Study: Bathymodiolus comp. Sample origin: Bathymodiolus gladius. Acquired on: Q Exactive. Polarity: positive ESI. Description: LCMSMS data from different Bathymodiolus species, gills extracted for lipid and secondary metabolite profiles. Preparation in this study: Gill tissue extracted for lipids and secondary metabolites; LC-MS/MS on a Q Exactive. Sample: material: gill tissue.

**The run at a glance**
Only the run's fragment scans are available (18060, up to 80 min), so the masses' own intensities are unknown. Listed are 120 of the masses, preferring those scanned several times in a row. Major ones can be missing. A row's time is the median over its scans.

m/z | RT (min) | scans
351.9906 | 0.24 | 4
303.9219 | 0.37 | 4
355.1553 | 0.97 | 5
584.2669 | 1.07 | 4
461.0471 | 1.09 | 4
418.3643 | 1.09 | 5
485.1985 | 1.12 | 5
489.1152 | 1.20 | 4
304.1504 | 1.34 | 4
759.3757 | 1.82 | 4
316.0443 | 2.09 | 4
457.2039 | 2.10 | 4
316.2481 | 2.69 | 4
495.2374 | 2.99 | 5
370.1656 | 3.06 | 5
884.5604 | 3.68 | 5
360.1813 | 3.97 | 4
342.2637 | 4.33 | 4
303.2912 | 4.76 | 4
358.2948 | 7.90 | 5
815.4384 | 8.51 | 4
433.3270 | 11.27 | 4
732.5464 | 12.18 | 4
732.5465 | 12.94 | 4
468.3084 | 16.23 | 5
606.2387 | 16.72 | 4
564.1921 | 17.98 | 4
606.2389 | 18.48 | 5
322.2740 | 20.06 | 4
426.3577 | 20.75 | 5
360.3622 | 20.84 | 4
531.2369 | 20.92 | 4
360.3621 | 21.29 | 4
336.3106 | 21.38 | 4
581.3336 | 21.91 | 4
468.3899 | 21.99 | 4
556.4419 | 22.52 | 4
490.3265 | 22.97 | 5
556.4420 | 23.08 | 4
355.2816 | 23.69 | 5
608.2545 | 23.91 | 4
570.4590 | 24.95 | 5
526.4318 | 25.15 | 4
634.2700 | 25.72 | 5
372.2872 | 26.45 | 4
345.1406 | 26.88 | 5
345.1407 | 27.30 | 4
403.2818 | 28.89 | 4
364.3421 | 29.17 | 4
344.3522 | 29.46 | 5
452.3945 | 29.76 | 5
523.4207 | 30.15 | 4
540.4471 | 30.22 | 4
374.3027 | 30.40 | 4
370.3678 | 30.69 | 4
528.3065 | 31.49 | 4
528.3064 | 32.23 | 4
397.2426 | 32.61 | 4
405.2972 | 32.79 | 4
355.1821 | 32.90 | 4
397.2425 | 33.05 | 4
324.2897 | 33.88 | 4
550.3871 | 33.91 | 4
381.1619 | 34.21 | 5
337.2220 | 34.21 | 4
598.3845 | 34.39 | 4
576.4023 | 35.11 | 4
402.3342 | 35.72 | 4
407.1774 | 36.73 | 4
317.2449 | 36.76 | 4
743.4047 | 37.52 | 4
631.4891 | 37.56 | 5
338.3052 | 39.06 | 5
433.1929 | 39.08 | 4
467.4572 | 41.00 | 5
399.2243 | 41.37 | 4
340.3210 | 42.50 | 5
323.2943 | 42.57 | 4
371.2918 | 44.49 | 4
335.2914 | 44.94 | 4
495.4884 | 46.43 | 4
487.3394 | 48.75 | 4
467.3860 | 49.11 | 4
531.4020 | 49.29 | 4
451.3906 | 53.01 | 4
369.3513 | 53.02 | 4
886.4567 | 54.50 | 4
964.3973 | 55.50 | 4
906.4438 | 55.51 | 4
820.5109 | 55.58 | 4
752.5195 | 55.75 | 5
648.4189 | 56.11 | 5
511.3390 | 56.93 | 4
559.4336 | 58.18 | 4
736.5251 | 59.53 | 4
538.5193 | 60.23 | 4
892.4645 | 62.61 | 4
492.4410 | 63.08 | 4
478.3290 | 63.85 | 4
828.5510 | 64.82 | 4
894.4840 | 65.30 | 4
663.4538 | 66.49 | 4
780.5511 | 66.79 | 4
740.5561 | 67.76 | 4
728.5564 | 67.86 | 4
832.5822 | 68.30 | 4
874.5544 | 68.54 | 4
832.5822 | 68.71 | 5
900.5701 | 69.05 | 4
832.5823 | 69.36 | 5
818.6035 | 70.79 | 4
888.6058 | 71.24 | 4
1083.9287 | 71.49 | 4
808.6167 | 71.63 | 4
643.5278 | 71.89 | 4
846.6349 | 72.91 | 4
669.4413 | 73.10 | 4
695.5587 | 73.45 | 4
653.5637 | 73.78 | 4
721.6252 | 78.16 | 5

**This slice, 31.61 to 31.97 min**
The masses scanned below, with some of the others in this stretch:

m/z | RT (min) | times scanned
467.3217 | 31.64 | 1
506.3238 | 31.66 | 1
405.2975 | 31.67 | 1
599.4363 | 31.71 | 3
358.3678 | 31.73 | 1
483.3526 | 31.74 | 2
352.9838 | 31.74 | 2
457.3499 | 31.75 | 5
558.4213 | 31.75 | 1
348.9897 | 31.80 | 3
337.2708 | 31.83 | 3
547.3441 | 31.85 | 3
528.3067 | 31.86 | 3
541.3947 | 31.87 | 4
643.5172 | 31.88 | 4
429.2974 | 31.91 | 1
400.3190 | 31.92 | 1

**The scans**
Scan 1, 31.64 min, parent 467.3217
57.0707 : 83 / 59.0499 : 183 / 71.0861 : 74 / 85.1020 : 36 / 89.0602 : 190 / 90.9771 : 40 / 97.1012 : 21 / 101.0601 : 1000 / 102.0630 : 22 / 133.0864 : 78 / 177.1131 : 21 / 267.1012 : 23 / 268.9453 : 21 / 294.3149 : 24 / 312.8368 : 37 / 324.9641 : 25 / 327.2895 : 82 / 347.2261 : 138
Tentative composition C23H47O9+. (p = 0.51)

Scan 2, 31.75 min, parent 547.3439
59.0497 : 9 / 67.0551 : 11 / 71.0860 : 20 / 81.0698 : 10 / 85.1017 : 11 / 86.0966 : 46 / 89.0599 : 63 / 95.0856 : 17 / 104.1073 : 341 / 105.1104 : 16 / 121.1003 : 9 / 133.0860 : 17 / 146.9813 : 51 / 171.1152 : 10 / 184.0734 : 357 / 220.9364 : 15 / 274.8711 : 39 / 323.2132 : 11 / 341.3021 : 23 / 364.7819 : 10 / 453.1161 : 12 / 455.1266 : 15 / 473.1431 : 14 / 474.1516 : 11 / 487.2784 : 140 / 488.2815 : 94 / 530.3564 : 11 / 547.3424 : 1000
Low-mass fragments fit 104.1073 C5H14NO+, 89.0599 C4H9O2+, 86.0966 C5H12N+, 71.0860 C5H11+. Possible markers: 104.1073 (choline), 89.0599 (polyethylene glycol unit).

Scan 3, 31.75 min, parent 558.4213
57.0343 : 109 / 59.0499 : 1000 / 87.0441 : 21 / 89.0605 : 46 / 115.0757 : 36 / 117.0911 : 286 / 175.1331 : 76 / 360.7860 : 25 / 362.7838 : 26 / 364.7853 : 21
Tentatively PPG (9), CC(O)COC(C)COC(C)COC(C)COC(C)COC(C)COC(C)COC(C)COC(C)CO (C27H56O10, [M+NH4]+). (p = 0.58).
Chance of each structure for C27H56O10 [M+NH4]+:
  58% PPG (9), CC(O)COC(C)COC(C)COC(C)COC(C)COC(C)COC(C)COC(C)COC(C)CO
  42% other

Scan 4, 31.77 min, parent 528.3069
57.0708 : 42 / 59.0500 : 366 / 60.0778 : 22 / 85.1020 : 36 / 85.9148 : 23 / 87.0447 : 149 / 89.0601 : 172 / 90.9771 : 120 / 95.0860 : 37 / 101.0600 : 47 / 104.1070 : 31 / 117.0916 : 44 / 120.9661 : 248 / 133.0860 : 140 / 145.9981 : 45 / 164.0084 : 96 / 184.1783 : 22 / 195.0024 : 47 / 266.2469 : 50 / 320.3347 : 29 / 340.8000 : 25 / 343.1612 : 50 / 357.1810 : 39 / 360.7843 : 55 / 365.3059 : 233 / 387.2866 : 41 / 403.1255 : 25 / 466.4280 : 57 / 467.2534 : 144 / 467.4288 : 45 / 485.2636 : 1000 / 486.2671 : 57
The ion is C25H48NNaO7P+.

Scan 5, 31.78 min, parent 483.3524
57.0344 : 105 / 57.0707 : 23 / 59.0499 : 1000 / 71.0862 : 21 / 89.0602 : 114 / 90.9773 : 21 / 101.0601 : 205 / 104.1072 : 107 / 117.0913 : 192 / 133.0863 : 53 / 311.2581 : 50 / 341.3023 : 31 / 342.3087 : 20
Likely PPG (8), CC(O)COC(C)COC(C)COC(C)COC(C)COC(C)COC(C)COC(C)CO or a close isomer (C24H50O9, [M+H]+). (p = 0.81). Likely class: Organooxygen compounds.
Chance of each structure for C24H50O9 [M+H]+:
  21% PPG (8), CC(O)COC(C)COC(C)COC(C)COC(C)COC(C)COC(C)COC(C)CO
  13% CC(O)COC(C)COC(C)COC(C)COCC(C)OCC(C)OCC(C)OCC(C)O
  66% other

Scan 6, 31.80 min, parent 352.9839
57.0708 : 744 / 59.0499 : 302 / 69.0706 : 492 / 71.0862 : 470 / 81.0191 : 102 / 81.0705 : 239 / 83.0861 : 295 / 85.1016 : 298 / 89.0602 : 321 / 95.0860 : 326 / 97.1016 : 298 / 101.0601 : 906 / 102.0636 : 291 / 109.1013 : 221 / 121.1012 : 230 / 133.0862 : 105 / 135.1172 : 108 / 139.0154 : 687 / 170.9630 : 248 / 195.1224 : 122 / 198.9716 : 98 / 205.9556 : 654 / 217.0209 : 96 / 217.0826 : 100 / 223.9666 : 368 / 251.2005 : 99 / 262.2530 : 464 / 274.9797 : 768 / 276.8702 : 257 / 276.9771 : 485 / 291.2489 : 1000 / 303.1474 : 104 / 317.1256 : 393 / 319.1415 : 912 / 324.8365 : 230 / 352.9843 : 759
Low-mass fragments fit 101.0601 C5H9O2+, 95.0860 C7H11+, 89.0602 C4H9O2+, 71.0862 C5H11+, 69.0706 C5H9+. Possible markers: 89.0602 (polyethylene glycol unit).

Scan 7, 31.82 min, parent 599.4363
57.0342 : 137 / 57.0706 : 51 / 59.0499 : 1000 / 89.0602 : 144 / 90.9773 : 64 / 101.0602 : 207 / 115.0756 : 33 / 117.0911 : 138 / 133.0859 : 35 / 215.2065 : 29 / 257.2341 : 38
Tentatively CC(O)COC(C)COC(C)COC(C)COC(C)COCC(C)OCC(C)OCC(C)OCC(C)OCC(C)O or a related isomer (C30H62O11, [M+H]+). (p = 0.52)

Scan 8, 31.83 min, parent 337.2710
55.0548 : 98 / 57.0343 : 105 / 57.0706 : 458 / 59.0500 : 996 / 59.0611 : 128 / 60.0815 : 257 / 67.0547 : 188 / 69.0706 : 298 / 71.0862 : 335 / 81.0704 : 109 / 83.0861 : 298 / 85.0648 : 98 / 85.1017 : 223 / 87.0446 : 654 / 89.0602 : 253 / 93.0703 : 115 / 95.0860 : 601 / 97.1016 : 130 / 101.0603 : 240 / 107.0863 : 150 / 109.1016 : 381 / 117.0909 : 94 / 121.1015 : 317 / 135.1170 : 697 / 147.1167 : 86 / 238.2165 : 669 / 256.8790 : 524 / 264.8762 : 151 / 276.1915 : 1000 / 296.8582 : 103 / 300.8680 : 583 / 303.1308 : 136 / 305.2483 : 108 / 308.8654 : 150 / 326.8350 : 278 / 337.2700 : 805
Low-mass fragments fit 135.1170 C10H15+, 109.1016 C8H13+, 95.0860 C7H11+, 87.0446 C4H7O2+, 71.0862 C5H11+.

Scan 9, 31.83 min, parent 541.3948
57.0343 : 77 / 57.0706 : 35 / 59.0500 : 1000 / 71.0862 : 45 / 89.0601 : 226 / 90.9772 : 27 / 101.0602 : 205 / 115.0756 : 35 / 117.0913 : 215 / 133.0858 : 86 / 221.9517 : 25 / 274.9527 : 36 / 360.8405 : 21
Tentatively PPG (9), CC(O)COC(C)COC(C)COC(C)COC(C)COC(C)COC(C)COC(C)COC(C)CO (C27H56O10, [M+H]+). (p = 0.50). Likely class: Organooxygen compounds.
Chance of each structure for C27H56O10 [M+H]+:
  50% PPG (9), CC(O)COC(C)COC(C)COC(C)COC(C)COC(C)COC(C)COC(C)COC(C)CO
  50% other

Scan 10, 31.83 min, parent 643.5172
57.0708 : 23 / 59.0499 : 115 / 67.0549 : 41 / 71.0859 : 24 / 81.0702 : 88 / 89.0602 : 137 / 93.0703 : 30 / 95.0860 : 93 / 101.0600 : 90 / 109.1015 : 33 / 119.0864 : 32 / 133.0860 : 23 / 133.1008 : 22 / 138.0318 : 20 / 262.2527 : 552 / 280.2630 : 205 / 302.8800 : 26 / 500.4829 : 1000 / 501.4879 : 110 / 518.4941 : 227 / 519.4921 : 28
Tentatively CCCCCCCCCC=CCCC=CC(O)C(COP(=O)(O)CCN)NC(=O)CCCCCCCCCCCCCCC or a related isomer (C36H71N2O5P, [M+H]+). (p = 0.52). Likely class: Sphingolipids.
Chance of each structure for C36H71N2O5P [M+H]+:
  37% CCCCCCCCCC=CCCC=CC(O)C(COP(=O)(O)CCN)NC(=O)CCCCCCCCCCCCCCC
  63% other

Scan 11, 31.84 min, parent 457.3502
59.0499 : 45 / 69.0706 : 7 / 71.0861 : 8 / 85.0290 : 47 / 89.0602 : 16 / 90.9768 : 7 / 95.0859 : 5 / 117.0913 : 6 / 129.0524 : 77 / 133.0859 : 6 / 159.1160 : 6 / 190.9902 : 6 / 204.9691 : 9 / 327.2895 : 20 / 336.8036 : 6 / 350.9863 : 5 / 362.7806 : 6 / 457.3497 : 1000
Likely formula C24H50O6 ([M+Na]+, ion C24H50NaO6+). A better scan would help confirm this. (p = 0.70)

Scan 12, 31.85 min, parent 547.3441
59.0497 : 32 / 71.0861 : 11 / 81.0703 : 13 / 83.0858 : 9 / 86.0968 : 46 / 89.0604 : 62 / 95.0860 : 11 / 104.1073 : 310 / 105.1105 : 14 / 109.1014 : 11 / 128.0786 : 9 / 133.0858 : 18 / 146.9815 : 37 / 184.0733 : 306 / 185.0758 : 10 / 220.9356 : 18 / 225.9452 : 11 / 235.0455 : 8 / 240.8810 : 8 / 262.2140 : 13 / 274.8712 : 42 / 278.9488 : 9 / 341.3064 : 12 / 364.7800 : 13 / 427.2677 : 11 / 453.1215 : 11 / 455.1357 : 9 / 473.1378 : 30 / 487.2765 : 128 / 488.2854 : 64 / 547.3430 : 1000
Low-mass fragments fit 104.1073 C5H14NO+, 89.0604 C4H9O2+, 86.0968 C5H12N+, 59.0497 C3H7O+. Possible markers: 104.1073 (choline), 89.0604 (polyethylene glycol unit).

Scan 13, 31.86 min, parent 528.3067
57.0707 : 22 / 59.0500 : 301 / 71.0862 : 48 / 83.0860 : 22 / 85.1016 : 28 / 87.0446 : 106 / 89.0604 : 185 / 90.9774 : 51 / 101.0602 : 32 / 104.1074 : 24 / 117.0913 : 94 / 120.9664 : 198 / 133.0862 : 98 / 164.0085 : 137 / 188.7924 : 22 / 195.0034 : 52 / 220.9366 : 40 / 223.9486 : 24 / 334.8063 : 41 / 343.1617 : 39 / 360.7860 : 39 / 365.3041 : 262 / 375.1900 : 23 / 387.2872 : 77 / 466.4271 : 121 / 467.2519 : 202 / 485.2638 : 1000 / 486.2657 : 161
The ion is C25H48NNaO7P+.

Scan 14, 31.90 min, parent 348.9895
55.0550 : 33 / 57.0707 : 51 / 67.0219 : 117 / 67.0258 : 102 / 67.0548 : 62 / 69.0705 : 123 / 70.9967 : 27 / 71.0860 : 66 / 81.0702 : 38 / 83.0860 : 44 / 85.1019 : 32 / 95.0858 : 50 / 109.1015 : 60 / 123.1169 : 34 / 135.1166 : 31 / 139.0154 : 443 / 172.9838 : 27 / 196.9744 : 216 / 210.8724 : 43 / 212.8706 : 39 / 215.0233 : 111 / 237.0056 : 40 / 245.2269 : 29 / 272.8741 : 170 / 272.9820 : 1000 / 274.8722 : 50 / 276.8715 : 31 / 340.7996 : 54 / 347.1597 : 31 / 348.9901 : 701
Likely Tris(1-chloro-2-propyl)phosphate, CC(CCl)OP(=O)(OC(C)CCl)OC(C)CCl or a close isomer (C9H18Cl3O4P, [M+Na]+). (p = 0.78). Likely class: Organic phosphoric acids and derivatives.
Chance of each structure for C9H18Cl3O4P [M+Na]+:
  45% Tris(1-chloro-2-propyl)phosphate, CC(CCl)OP(=O)(OC(C)CCl)OC(C)CCl
  9% Tris(3-chloropropyl) phosphate, O=P(OCCCCl)(OCCCCl)OCCCCl
  6% Tris(2-chloropropyl) phosphate, CC(Cl)COP(=O)(OCC(C)Cl)OCC(C)Cl
  5% bis(1-chloropropan-2-yl) 2-chloropropyl phosphate, CC(Cl)COP(=O)(OC(C)CCl)OC(C)CCl
  35% other

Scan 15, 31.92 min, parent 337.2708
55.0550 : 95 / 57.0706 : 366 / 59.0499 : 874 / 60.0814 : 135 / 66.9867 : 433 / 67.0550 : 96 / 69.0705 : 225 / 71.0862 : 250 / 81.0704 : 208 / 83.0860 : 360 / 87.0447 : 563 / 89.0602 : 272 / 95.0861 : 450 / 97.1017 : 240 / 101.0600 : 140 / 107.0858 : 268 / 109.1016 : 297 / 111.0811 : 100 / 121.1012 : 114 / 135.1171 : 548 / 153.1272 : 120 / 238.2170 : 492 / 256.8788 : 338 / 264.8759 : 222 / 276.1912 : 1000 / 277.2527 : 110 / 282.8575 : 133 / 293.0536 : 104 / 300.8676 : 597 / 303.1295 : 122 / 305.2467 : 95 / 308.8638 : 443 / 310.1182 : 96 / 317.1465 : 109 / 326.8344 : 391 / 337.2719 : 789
Low-mass fragments fit 135.1171 C10H15+, 109.1016 C8H13+, 95.0861 C7H11+, 87.0447 C4H7O2+, 83.0860 C6H11+.

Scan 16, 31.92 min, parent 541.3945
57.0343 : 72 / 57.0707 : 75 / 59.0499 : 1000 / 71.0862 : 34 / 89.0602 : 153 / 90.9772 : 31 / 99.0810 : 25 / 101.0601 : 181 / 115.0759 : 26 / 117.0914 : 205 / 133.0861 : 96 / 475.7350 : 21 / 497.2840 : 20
Likely PPG (9), CC(O)COC(C)COC(C)COC(C)COC(C)COC(C)COC(C)COC(C)COC(C)CO or a close isomer (C27H56O10, [M+H]+). (p = 0.80). Likely class: Organooxygen compounds.
Chance of each structure for C27H56O10 [M+H]+:
  36% PPG (9), CC(O)COC(C)COC(C)COC(C)COC(C)COC(C)COC(C)COC(C)COC(C)CO
  64% other

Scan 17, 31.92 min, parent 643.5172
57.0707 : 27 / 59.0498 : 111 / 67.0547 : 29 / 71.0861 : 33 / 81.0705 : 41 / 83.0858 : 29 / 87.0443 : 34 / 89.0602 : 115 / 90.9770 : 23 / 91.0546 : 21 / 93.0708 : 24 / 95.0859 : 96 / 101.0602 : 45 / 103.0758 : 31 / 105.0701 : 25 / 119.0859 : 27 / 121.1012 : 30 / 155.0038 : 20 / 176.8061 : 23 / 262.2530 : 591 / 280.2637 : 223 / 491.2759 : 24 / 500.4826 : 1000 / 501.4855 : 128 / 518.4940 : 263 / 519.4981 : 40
The ion is C36H72N2O5P+. (p = 0.92) Likely class: Sphingolipids.

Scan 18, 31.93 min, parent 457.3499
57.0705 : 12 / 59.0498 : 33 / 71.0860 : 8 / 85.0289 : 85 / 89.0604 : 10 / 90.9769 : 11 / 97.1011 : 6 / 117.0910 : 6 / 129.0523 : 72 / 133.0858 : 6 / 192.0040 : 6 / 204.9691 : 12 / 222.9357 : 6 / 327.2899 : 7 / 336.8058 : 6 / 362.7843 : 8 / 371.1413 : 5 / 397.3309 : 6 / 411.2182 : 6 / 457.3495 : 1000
Likely formula C24H50O6 ([M+Na]+, ion C24H50NaO6+). A better scan would help confirm this. (p = 0.70)

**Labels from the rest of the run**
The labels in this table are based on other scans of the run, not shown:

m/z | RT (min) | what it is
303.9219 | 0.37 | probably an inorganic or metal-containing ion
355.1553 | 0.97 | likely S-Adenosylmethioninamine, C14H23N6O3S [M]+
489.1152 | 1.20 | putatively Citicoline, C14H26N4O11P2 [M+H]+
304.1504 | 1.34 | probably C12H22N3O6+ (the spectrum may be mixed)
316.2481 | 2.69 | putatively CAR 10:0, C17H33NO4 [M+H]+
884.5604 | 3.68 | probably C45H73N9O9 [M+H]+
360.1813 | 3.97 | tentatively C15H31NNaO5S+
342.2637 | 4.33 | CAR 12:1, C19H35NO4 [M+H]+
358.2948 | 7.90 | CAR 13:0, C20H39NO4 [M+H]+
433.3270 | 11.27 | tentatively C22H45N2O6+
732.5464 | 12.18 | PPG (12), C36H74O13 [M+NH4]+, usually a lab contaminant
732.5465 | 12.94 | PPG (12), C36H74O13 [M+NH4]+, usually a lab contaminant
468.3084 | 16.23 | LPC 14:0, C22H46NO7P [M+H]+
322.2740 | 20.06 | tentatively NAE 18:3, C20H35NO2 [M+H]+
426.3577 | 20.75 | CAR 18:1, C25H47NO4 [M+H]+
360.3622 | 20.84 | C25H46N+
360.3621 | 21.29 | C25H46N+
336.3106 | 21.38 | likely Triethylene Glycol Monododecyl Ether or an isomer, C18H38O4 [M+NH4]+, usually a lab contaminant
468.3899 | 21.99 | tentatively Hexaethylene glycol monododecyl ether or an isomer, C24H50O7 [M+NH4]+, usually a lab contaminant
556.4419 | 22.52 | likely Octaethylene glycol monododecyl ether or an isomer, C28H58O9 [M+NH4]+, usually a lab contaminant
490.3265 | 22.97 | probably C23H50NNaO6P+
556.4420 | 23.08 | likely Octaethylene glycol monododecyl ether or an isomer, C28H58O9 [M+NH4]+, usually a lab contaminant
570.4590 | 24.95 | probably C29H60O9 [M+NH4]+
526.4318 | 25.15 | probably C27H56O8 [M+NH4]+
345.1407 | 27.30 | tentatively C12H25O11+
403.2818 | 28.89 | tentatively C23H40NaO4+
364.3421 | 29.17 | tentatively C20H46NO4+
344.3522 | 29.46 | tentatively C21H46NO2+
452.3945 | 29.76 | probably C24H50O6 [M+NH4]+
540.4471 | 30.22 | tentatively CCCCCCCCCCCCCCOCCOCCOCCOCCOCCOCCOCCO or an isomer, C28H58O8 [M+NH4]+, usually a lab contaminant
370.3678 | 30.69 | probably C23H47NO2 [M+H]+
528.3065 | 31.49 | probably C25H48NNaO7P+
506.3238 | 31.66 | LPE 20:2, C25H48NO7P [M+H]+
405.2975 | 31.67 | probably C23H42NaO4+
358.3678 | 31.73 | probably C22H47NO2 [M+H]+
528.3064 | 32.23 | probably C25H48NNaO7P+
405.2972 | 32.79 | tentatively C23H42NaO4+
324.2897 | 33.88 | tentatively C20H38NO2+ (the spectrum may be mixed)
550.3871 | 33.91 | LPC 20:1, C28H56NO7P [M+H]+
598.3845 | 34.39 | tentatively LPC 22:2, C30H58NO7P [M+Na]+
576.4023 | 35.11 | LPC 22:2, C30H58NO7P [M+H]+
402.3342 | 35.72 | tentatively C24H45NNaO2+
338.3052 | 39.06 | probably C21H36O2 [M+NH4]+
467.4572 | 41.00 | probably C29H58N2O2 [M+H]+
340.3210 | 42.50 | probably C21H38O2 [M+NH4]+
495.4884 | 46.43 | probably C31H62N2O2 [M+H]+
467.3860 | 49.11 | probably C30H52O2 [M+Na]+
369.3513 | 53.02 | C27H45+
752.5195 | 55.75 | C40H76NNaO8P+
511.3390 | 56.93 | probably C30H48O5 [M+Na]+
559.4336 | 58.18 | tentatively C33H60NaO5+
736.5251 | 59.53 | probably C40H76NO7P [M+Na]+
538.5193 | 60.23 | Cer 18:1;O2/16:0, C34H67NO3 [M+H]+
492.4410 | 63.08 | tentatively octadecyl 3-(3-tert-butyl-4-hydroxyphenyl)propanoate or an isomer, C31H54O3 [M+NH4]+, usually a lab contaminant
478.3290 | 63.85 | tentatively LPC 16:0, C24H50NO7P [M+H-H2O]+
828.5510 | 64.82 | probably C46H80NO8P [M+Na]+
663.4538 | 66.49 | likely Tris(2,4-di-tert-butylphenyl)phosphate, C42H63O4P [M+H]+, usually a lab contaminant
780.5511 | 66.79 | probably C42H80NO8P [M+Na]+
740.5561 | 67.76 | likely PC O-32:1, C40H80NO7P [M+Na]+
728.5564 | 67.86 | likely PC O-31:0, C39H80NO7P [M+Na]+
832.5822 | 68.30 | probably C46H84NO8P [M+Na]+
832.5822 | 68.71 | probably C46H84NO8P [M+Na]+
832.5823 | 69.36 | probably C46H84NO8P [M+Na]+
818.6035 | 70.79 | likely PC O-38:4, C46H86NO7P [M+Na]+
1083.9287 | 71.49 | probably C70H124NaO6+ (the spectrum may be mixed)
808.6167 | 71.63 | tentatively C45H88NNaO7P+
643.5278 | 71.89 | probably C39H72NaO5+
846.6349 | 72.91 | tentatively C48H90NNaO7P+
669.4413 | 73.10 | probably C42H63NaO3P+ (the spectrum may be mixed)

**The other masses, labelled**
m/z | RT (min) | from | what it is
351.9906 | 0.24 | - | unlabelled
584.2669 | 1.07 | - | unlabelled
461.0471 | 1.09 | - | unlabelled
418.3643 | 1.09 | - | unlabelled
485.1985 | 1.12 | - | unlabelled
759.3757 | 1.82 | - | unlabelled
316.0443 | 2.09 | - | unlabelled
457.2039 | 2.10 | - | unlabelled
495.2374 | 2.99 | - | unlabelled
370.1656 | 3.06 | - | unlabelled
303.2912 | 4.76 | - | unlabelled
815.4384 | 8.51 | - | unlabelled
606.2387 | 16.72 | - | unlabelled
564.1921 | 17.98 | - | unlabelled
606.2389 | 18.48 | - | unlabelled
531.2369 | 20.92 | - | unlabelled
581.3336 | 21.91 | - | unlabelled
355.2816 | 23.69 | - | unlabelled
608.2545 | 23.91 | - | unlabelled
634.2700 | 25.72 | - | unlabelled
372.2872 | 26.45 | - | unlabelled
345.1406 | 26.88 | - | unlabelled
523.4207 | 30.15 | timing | probably [M+H]+ of the molecule that gives 540.4471 (tentatively CCCCCCCCCCCCCCOCCOCCOCCOCCOCCOCCOCCO or an isomer), usually a lab contaminant
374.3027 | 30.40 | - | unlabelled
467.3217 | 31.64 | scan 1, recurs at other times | tentatively C23H47O9+ (perhaps background, or a peak's tail)
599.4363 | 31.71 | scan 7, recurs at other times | tentatively CC(O)COC(C)COC(C)COC(C)COC(C)COCC(C)OCC(C)OCC(C)OCC(C)OCC(C)O or an isomer, C30H62O11 [M+H]+, usually a lab contaminant (perhaps background, or a peak's tail)
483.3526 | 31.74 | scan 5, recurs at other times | likely PPG (8) or an isomer, C24H50O9 [M+H]+, usually a lab contaminant (perhaps background, or a peak's tail)
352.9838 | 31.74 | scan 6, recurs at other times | unlabelled (perhaps background, or a peak's tail)
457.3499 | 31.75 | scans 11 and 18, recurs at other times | probably C24H50O6 [M+Na]+ (perhaps background, or a peak's tail)
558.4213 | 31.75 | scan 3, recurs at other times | tentatively PPG (9), C27H56O10 [M+NH4]+, usually a lab contaminant (perhaps background, or a peak's tail)
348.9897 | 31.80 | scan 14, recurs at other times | likely Tris(1-chloro-2-propyl)phosphate or an isomer, C9H18Cl3O4P [M+Na]+, usually a lab contaminant (perhaps background, or a peak's tail)
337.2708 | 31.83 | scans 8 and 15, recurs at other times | unlabelled (perhaps background, or a peak's tail)
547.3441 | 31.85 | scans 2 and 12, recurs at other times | unlabelled (perhaps background, or a peak's tail)
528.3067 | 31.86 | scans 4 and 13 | probably C25H48NNaO7P+
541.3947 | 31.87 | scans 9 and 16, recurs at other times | likely PPG (9) or an isomer, C27H56O10 [M+H]+, usually a lab contaminant (perhaps background, or a peak's tail)
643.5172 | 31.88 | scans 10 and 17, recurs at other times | tentatively CCCCCCCCCC=CCCC=CC(O)C(COP(=O)(O)CCN)NC(=O)CCCCCCCCCCCCCCC or an isomer, C36H71N2O5P [M+H]+ (perhaps background, or a peak's tail)
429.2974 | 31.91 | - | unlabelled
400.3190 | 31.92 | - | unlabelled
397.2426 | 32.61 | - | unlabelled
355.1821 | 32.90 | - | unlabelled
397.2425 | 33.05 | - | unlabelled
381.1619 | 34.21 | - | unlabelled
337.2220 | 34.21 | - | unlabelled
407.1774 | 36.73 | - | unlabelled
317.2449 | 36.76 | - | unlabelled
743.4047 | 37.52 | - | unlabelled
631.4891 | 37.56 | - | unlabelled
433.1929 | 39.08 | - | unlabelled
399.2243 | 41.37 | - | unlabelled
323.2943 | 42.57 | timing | probably [M+H]+ of the molecule that gives 340.3210 (C21H38O2)
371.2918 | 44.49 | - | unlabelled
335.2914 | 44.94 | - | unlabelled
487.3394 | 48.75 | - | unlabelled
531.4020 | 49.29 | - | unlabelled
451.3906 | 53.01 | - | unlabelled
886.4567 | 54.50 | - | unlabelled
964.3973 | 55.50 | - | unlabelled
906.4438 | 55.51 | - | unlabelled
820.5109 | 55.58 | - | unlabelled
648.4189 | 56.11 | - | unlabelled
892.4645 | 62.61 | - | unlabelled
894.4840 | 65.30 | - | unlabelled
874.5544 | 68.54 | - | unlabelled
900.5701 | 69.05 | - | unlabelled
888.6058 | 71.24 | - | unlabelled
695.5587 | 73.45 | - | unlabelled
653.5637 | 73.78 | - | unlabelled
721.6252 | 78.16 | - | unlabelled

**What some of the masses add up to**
- At 30.22 min, 2 masses probably come from one molecule, tentatively CCCCCCCCCCCCCCOCCOCCOCCOCCOCCOCCOCCO or an isomer (C28H58O8), usually a lab contaminant: 540.4471 [M+NH4]+ and 523.4207 [M+H]+.
- At 42.50 min, 2 masses probably come from one molecule, C21H38O2: 340.3210 [M+NH4]+ and 323.2943 [M+H]+.